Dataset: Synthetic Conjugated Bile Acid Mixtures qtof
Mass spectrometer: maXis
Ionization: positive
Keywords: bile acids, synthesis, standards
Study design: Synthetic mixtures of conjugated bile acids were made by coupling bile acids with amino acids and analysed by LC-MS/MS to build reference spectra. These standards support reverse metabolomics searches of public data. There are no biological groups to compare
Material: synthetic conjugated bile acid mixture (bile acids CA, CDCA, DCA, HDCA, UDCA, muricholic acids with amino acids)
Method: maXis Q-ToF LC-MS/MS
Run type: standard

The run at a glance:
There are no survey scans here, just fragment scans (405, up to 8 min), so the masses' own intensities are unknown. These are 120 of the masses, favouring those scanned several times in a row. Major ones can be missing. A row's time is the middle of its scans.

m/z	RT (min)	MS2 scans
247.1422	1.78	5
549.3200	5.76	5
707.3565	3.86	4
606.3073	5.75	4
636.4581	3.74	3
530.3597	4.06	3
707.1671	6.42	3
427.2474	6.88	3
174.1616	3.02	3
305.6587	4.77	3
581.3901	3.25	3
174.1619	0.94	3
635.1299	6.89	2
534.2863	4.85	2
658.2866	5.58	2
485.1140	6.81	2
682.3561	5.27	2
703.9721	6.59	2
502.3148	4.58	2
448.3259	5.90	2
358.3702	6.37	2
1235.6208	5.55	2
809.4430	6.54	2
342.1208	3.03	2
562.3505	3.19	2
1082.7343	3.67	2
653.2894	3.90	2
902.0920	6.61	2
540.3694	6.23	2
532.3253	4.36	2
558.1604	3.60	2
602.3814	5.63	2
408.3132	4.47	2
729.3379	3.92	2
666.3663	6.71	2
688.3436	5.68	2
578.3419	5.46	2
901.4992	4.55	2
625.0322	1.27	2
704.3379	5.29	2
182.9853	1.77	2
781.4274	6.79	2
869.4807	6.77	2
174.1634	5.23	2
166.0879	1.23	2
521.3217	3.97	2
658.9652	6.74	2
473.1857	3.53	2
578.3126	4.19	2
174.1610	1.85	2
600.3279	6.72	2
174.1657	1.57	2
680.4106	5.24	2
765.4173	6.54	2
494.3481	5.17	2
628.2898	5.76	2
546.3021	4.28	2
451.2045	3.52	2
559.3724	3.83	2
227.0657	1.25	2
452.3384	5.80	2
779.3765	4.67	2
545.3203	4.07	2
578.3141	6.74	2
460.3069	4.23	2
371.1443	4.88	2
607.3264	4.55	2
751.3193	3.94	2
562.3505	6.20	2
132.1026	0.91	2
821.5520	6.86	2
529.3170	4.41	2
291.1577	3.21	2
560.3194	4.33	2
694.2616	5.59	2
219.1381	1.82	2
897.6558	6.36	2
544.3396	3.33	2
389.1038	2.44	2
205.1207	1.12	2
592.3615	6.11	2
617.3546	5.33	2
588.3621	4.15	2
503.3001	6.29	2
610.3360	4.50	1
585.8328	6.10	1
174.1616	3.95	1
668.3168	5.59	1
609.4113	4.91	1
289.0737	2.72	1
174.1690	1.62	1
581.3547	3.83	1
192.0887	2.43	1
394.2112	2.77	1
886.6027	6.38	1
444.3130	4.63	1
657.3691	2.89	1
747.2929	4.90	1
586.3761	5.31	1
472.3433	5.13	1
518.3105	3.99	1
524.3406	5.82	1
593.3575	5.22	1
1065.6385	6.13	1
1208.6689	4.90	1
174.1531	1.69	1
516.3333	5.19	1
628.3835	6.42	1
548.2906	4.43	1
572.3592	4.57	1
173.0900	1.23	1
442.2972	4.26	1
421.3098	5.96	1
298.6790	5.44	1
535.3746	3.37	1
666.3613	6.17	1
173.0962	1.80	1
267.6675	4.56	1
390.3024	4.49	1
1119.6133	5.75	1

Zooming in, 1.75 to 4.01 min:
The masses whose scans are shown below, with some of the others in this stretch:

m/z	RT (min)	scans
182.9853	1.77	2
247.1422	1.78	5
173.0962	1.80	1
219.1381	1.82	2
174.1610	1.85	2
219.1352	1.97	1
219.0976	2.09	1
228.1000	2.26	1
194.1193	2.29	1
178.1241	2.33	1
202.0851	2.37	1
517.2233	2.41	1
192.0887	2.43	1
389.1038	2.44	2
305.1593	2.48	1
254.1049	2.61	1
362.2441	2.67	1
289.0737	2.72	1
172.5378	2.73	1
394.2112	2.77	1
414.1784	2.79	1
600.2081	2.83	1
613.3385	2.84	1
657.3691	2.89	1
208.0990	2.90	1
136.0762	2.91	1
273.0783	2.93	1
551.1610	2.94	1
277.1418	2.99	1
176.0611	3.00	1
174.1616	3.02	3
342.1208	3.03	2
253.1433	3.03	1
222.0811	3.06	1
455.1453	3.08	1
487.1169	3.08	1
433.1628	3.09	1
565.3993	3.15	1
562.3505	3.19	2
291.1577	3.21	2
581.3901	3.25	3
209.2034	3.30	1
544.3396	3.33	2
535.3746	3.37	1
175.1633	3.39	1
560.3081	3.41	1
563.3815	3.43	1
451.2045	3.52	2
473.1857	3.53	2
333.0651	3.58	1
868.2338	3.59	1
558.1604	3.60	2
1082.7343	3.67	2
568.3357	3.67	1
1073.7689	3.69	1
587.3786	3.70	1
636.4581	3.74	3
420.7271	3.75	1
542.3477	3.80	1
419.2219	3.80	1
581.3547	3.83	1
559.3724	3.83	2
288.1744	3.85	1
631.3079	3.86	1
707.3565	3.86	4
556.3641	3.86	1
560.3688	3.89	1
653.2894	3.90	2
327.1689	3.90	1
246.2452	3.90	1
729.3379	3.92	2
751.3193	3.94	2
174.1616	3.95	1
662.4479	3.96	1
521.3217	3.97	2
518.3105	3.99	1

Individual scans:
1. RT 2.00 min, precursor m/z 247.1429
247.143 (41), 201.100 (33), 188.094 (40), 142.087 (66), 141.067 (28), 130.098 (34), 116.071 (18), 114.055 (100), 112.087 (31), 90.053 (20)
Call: C9H19N4O4+; most likely C9H18N4O4 as [M+H]+. No structure assigned. Likely class: Carboxylic acids and derivatives.
Possible structures for C9H18N4O4 [M+H]+ (probability): CCOC(=O)NC(CCCN=C(N)N)C(=O)O, p=0.11; CC(O)C(=O)NC(CCCNC(=N)N)C(=O)O (in silico), p=0.04; 3-hydroxypropionyl arginine, N=C(NCCCC(N)C(=O)O)NC(=O)CCO, p=0.04; none of these, p=0.81
Annotated peaks: 112.087 C5H10N3+; 114.055 C5H8NO2+; 116.071 C5H10NO2+; 130.098 C5H12N3O+; 141.067 C6H9N2O2+; 142.087 C7H12NO2+; 188.094 C8H14NO4+ (CH5N3 lost); 201.100 C7H13N4O3+ (C2H6O lost); 247.143 C9H19N4O4+ precursor

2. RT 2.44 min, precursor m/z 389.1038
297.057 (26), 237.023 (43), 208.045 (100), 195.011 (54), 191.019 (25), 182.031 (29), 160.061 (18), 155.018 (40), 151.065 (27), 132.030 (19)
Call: Probably not a sample metabolite as such: calcium adduct ion, CaC11H27NO9S+.

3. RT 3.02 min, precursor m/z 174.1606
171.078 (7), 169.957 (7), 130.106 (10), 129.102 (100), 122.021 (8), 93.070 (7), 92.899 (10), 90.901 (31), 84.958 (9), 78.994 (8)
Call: Ion formula probably C8H20N3O+.
Annotated peaks: 93.070 C7H9+; 129.102 C6H13N2O+ (C2H7N lost)

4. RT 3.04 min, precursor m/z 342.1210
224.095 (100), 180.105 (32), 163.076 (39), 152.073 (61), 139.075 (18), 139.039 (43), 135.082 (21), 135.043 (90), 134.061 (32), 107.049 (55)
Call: Fragments with one fitting formula: 152.073 C8H10NO2+, 135.082 C9H11O+.

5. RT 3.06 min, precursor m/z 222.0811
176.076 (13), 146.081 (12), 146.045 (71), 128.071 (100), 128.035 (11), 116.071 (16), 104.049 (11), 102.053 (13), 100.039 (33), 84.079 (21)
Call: Neutral losses: CH2O2 to 176.076. Fragments with one fitting formula: 116.071 C5H10NO2+. Ranked ion formulas (unconfirmed): C8H16NO4S+, score 0.23.

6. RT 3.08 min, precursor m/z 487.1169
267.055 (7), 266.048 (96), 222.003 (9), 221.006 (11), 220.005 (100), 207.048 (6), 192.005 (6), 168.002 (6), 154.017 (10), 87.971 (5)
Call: Ranked ion formulas (unconfirmed): C23H23N2O8S+, score 0.11.

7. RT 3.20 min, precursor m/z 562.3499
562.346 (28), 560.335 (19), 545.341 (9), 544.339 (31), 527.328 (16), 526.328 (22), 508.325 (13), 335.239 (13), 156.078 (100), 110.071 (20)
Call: C30H48N3O7+; most likely C30H47N3O7 as [M+H]+. No structure assigned. Likely class: Steroids and steroid derivatives.
Possible structures for C30H47N3O7 [M+H]+ (probability): CC(CCC(=O)NC(Cc1cnc[nH]1)C(=O)O)C1CCC2C3C(O)C(O)C4CC(O)CCC4(C)C3CC(O)C12C (in silico), p=0.13; CC(CCC(=O)NC(Cc1cnc[nH]1)C(=O)O)C1CCC2C3C(O)C(O)C4CC(O)C(O)CC4(C)C3CCC12C (in silico), p=0.05; CC(CCC(=O)NC(Cc1cnc[nH]1)C(=O)O)C1CCC2C3C(O)CC4CC(O)C(O)CC4(C)C3CC(O)C12C (in silico), p=0.04; none of these, p=0.78
Annotated peaks: 110.071 C5H8N3+; 156.078 C6H10N3O2+; 335.239 C24H31O+; 526.328 C30H44N3O5+ (2 H2O lost); 544.339 C30H46N3O6+ (H2O lost); 562.346 C30H48N3O7+ precursor

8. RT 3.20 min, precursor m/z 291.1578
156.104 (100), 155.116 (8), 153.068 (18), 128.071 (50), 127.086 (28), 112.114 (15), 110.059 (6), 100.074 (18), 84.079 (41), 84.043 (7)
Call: Composition C12H23N2O6+; not identified further. Likely class: Carboxylic acids and derivatives.
Annotated peaks: 112.114 C7H14N+; 127.086 C6H11N2O+; 128.071 C6H10NO2+; 153.068 C7H9N2O2+; 156.104 C8H14NO2+

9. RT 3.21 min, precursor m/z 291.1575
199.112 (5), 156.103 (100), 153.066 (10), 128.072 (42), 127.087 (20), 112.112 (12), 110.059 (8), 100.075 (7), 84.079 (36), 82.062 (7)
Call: Composition C12H23N2O6+; not identified further. Likely class: Carboxylic acids and derivatives. A better scan would help confirm this.
Annotated peaks: 100.075 C5H10NO+; 127.087 C6H11N2O+; 128.072 C6H10NO2+; 153.066 C7H9N2O2+; 156.103 C8H14NO2+

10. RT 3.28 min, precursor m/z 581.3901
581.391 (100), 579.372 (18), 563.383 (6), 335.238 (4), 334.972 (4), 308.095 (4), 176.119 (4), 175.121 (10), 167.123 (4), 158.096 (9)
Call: Neutral losses: H2O to 563.383.

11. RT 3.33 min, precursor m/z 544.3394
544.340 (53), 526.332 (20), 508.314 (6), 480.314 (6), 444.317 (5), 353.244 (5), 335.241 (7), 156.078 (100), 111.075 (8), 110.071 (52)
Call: C30H46N3O6+; most likely C30H45N3O6 as [M+H]+. No structure assigned. Likely class: Steroids and steroid derivatives.
Possible structures for C30H45N3O6 [M+H]+ (probability): CC(CCC(=O)NC(Cc1cnc[nH]1)C(=O)O)C1CCC2C3C(=O)C(O)C4CC(O)CCC4(C)C3CCC12C (in silico), p=0.14; CC(CCC(=O)NC(Cc1cnc[nH]1)C(=O)O)C1CCC2C3CC(=O)C4CC(O)C(O)CC4(C)C3CCC12C (in silico), p=0.03; none of these, p=0.83
Annotated peaks: 156.078 C6H10N3O2+; 335.241 C24H31O+; 353.244 C19H33N2O4+; 444.317 C27H42NO4+; 526.332 C30H44N3O5+ (H2O lost); 544.340 C30H46N3O6+ precursor

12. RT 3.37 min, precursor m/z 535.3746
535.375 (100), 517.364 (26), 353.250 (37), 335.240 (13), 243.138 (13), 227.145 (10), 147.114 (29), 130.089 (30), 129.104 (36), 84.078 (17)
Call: Composition C30H51N2O6+; not identified further.

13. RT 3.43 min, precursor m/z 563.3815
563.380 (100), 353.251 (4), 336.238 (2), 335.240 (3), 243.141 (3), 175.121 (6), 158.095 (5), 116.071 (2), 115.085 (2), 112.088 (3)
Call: C30H51N4O6+; most likely C30H50N4O6 as [M+H]+. No structure assigned. Likely class: Steroids and steroid derivatives.
Possible structures for C30H50N4O6 [M+H]+ (probability): CC(CCC(=O)NC(CCCN=C(N)N)C(=O)O)C1CCC2C3C(O)CC4CC(O)CCC4(C)C3CC(=O)C12C (in silico), p=0.12; none of these, p=0.88
Annotated peaks: 112.088 C5H10N3+; 116.071 C5H10NO2+; 175.121 C6H15N4O2+; 243.141 C16H19O2+; 336.238 C16H34NO6+; 353.251 C24H33O2+; 563.380 C30H51N4O6+ precursor

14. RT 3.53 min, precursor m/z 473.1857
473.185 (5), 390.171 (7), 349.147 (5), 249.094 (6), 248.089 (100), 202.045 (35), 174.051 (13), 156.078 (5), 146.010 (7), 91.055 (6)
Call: Fragments with one fitting formula: 91.055 C7H7+.

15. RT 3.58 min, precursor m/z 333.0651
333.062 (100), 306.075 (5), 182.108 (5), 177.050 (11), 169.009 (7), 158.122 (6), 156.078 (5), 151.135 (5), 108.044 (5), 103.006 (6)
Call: [M+Na]+ of C12H14N4O4S; a weak lead is Sulfadimethoxine, COc1cc(NS(=O)(=O)c2ccc(N)cc2)nc(OC)n1 or something close to it. Another ion of the same compound would help confirm this.
Annotated peaks: 156.078 C6H10N3O2+; 177.050 C9H9N2S+; 333.062 C12H14N4NaO4S+ precursor

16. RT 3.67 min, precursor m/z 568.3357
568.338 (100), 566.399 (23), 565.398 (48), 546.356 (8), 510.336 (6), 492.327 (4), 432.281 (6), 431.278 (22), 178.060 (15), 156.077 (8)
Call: Composition C30H47N3NaO6+; not identified further.

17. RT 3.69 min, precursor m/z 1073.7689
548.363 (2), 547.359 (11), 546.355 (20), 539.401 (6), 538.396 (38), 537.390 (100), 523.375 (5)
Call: Ion formula probably C60H105N4O12+. Some main peaks are unassigned, so the spectrum may be mixed.

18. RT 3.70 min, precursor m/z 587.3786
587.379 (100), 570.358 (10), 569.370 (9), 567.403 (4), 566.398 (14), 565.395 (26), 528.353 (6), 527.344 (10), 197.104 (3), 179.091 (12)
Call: C30H52N4NaO6+; most likely C30H52N4O6 as [M+Na]+. No structure assigned.

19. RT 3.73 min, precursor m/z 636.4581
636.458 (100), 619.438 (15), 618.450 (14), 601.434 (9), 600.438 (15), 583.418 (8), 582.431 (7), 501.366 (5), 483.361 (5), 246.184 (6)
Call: Neutral losses: NH3 to 619.438, H2O to 618.450, 2 H2O to 600.438, 3 H2O to 582.431. Ranked ion formulas (unconfirmed): C35H62N3O7+, score 0.72. The first would be C35H61N3O7 as [M+H]+. If C35H62N3O7+: assigned ions: 619.438 C35H59N2O7+, 618.450 C35H60N3O6+, 600.438 C35H58N3O5+, 583.418 C35H55N2O5+, 582.431 C35H56N3O4+, 246.184 C11H24N3O3+.

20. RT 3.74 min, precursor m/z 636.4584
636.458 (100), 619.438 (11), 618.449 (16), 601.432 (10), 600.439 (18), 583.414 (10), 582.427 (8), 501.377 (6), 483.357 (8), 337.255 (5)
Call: Neutral losses: NH3 to 619.438, H2O to 618.449, 2 H2O to 600.439, 3 H2O to 582.427. Ranked ion formulas (unconfirmed): C35H62N3O7+, score 0.48.

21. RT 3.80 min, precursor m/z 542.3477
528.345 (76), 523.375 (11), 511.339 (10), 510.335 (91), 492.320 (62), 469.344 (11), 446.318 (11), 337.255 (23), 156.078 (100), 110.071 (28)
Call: Ion formula probably C30H49NNaO6+. Another ion of the same compound would help confirm this.

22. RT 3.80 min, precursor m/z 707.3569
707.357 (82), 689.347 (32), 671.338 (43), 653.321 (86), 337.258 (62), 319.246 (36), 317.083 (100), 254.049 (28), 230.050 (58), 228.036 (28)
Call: Ion formula probably C36H55N2O10S+. Likely class: Steroids and steroid derivatives.
Annotated peaks: 230.050 C9H12NO4S+; 671.338 C36H51N2O8S+ (2 H2O lost); 689.347 C36H53N2O9S+ (H2O lost); 707.357 C36H55N2O10S+ precursor

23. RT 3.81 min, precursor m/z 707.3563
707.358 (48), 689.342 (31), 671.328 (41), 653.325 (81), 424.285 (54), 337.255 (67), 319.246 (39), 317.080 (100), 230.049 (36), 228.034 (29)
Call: Ion formula probably C36H55N2O10S+. Likely class: Steroids and steroid derivatives.
Annotated peaks: 228.034 C9H10NO4S+; 230.049 C9H12NO4S+; 653.325 C36H49N2O7S+ (3 H2O lost); 707.358 C36H55N2O10S+ precursor

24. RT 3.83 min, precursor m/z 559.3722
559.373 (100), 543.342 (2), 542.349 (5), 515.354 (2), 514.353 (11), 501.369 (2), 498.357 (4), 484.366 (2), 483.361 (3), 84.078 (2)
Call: Neutral formula C30H52N2O6 ([M+Na]+); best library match Lys-CA, SMILES CC(CCC(=O)NC(CCCCN)C(=O)O)C1CCC2C3C(O)CC4CC(O)CCC4(C)C3CC(O)C12C.
Annotated peaks: 498.357 C29H49NNaO4+ (CH3NO2 lost); 514.353 C29H49NNaO5+ (CH3NO lost); 542.349 C30H49NNaO6+ (NH3 lost); 559.373 C30H52N2NaO6+ precursor

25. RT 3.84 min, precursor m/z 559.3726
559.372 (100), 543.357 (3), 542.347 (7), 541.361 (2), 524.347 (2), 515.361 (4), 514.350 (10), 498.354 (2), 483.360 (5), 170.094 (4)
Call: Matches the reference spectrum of Lys-CA. Formula C30H52N2O6, ion [M+Na]+, structure CC(CCC(=O)NC(CCCCN)C(=O)O)C1CCC2C3C(O)CC4CC(O)CCC4(C)C3CC(O)C12C.
Annotated peaks: 542.347 C30H49NNaO6+ (NH3 lost); 559.372 C30H52N2NaO6+ precursor

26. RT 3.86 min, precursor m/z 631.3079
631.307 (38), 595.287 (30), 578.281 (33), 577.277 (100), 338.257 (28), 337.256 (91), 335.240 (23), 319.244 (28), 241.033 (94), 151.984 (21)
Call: C30H51N2O8S2+; most likely C30H50N2O8S2 as [M+H]+. No structure assigned. Likely class: Steroids and steroid derivatives.
Possible structures for C30H50N2O8S2 [M+H]+ (probability): CC(CCC(=O)NC(CSSCC(N)C(=O)O)C(=O)O)C1CCC2C3C(O)CC4CC(O)CCC4(C)C3CC(O)C12C (in silico), p=0.23; none of these, p=0.77
Annotated peaks: 595.287 C30H47N2O6S2+ (2 H2O lost); 631.307 C30H51N2O8S2+ precursor

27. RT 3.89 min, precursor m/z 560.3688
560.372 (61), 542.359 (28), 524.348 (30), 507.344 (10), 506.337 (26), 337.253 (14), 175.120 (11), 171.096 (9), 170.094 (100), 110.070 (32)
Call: C31H50N3O6+; most likely C31H49N3O6 as [M+H]+. No structure assigned. Likely class: Steroids and steroid derivatives.
Possible structures for C31H49N3O6 [M+H]+ (probability): COC(=O)C(Cc1cnc[nH]1)NC(=O)CCC(C)C1CCC2C3C(O)C(O)C4CC(O)CCC4(C)C3CCC12C (in silico), p=0.15; CC(CCC(=O)O)C1CCC2C3C(O)CC4CC(NC(Cc5cncn5C)C(=O)O)CCC4(C)C3CC(O)C12C, p=0.05; COC(=O)C(Cc1cnc[nH]1)NC(=O)CCC(C)C1CCC2C3C(O)CC4CC(O)CCC4(C)C3CC(O)C12C (in silico), p=0.04; none of these, p=0.76
Annotated peaks: 170.094 C7H12N3O2+; 507.344 C28H47N2O6+ (C3H3N lost); 524.348 C31H46N3O4+ (2 H2O lost); 542.359 C31H48N3O5+ (H2O lost); 560.372 C31H50N3O6+ precursor

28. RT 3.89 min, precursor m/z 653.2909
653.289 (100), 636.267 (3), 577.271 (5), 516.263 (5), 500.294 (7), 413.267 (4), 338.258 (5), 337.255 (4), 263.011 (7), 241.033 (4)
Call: Comes out with scan 26, and together they fit one molecule, C30H50N2O8S2, as [M+H]+ there and [M+Na]+ here. That would make the ion C30H50N2NaO8S2+.
Annotated peaks: 338.258 C16H36NO6+; 636.267 C30H47NNaO8S2+ (NH3 lost); 653.289 C30H50N2NaO8S2+ precursor

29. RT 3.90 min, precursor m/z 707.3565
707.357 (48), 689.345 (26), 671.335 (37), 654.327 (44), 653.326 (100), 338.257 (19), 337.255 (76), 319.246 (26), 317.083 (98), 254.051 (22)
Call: Ion formula probably C36H55N2O10S+. Likely class: Steroids and steroid derivatives.
Annotated peaks: 653.326 C36H49N2O7S+ (3 H2O lost); 707.357 C36H55N2O10S+ precursor

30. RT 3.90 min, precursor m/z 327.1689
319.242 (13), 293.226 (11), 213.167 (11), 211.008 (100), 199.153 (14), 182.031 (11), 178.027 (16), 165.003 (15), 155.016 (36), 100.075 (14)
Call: No confident match or formula.

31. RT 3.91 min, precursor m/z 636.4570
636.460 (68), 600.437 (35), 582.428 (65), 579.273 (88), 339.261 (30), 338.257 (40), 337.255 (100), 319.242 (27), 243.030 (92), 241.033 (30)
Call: Neutral losses: 2 H2O to 600.437, 3 H2O to 582.428.

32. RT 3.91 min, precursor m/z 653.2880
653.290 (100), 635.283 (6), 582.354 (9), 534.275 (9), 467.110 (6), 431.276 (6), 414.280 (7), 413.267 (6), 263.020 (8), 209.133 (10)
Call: Elutes with scan 26, and the two masses fit one molecule, C30H50N2O8S2, as [M+H]+ there and [M+Na]+ here. That would make the ion C30H50N2NaO8S2+.
Annotated peaks: 635.283 C30H48N2NaO7S2+ (H2O lost); 653.290 C30H50N2NaO8S2+ precursor

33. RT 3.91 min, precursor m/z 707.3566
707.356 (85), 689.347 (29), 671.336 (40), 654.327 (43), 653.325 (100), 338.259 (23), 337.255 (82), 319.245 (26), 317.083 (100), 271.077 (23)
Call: Ion formula probably C36H55N2O10S+. Likely class: Steroids and steroid derivatives.
Annotated peaks: 653.325 C36H49N2O7S+ (3 H2O lost); 671.336 C36H51N2O8S+ (2 H2O lost); 689.347 C36H53N2O9S+ (H2O lost); 707.356 C36H55N2O10S+ precursor

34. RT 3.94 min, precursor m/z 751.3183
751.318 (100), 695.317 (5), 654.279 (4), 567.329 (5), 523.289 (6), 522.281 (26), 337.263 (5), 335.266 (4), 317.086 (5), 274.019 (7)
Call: Ranked ion formulas (unconfirmed): C38H47N4O12+, score 0.09.

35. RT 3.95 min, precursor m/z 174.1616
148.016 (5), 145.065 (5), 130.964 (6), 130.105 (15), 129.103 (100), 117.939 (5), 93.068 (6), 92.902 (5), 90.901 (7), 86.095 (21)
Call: Ion formula probably C8H20N3O+. A better scan would help confirm this.
Possible structures for C8H19N3O [M+H]+ (probability): 1-[3-(dimethylamino)propyl]-3-ethylurea, CCNC(=O)NCCCN(C)C, p=0.16; none of these, p=0.84
Annotated peaks: 129.103 C6H13N2O+ (C2H7N lost)

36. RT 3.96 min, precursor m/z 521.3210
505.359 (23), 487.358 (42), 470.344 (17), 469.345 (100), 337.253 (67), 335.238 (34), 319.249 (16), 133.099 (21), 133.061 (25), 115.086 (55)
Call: Ion formula probably C28H45N2O7+. A better scan would help confirm this.
Annotated peaks: 115.086 C5H11N2O+; 133.061 C4H9N2O3+; 133.099 C5H13N2O2+; 319.249 C17H35O5+; 335.238 C19H31N2O3+

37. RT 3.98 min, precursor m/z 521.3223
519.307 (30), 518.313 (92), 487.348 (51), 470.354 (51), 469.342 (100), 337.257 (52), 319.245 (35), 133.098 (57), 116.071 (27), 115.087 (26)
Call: Fragments with one fitting formula: 116.071 C5H10NO2+, 115.087 C5H11N2O+.

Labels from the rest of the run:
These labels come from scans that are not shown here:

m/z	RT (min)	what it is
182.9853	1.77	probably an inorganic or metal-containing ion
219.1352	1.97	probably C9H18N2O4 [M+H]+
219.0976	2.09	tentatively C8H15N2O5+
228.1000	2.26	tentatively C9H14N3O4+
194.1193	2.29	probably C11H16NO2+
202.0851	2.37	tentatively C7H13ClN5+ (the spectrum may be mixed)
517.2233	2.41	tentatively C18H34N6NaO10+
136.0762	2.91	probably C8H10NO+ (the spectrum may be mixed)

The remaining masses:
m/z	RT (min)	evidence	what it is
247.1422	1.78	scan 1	probably C9H18N4O4 [M+H]+
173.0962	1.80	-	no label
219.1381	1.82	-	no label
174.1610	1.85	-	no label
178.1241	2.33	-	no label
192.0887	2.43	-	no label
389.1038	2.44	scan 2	probably a calcium adduct ion
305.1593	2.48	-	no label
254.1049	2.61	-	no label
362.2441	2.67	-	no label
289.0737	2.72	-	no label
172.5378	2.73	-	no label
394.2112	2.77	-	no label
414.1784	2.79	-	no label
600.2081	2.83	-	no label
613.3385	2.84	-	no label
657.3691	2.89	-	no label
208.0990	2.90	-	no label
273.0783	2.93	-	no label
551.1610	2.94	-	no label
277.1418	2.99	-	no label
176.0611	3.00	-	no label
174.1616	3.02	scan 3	tentatively C8H20N3O+
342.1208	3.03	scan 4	no label
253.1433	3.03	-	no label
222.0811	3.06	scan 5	no label
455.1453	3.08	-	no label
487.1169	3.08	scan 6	no label
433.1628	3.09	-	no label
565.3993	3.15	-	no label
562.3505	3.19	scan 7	probably C30H47N3O7 [M+H]+
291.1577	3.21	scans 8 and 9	C12H23N2O6+
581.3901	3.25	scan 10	no label
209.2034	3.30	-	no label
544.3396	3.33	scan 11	probably C30H45N3O6 [M+H]+
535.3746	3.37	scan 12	probably C30H51N2O6+
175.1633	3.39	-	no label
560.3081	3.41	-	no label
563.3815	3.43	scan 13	probably C30H50N4O6 [M+H]+
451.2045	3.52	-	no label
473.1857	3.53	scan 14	no label
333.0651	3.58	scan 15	tentatively Sulfadimethoxine or an isomer, C12H14N4O4S [M+Na]+, often an added standard
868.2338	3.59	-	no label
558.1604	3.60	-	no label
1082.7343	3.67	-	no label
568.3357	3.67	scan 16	probably C30H47N3NaO6+
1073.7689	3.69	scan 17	tentatively C60H105N4O12+ (the spectrum may be mixed)
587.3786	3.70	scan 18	probably C30H52N4O6 [M+Na]+
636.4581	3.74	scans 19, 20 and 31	no label
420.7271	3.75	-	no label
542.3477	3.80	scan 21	tentatively C30H49NNaO6+
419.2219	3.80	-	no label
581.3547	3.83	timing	probably [M+2Na-H]+ of the molecule that gives 559.3724 (putatively Lys-CA)
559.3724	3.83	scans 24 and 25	putatively Lys-CA, C30H52N2O6 [M+Na]+
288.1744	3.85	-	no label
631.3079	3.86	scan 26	probably C30H50N2O8S2 [M+H]+
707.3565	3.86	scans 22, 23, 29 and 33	tentatively C36H55N2O10S+
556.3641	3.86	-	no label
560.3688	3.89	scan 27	probably C31H49N3O6 [M+H]+
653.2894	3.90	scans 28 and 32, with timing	probably [M+Na]+ of the molecule that gives 631.3079 (C30H50N2O8S2)
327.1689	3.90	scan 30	no label
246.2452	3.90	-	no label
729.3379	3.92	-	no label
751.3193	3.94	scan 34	no label
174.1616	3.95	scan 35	tentatively C8H20N3O+
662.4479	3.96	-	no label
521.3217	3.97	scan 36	tentatively C28H45N2O7+
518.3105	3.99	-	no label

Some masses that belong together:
- At 3.83 min, 2 masses probably come from one molecule, putatively Lys-CA (C30H52N2O6): 559.3724 [M+Na]+ and 581.3547 [M+2Na-H]+.
- At 3.86 min, 2 masses probably come from one molecule, C30H50N2O8S2: 631.3079 [M+H]+ and 653.2894 [M+Na]+.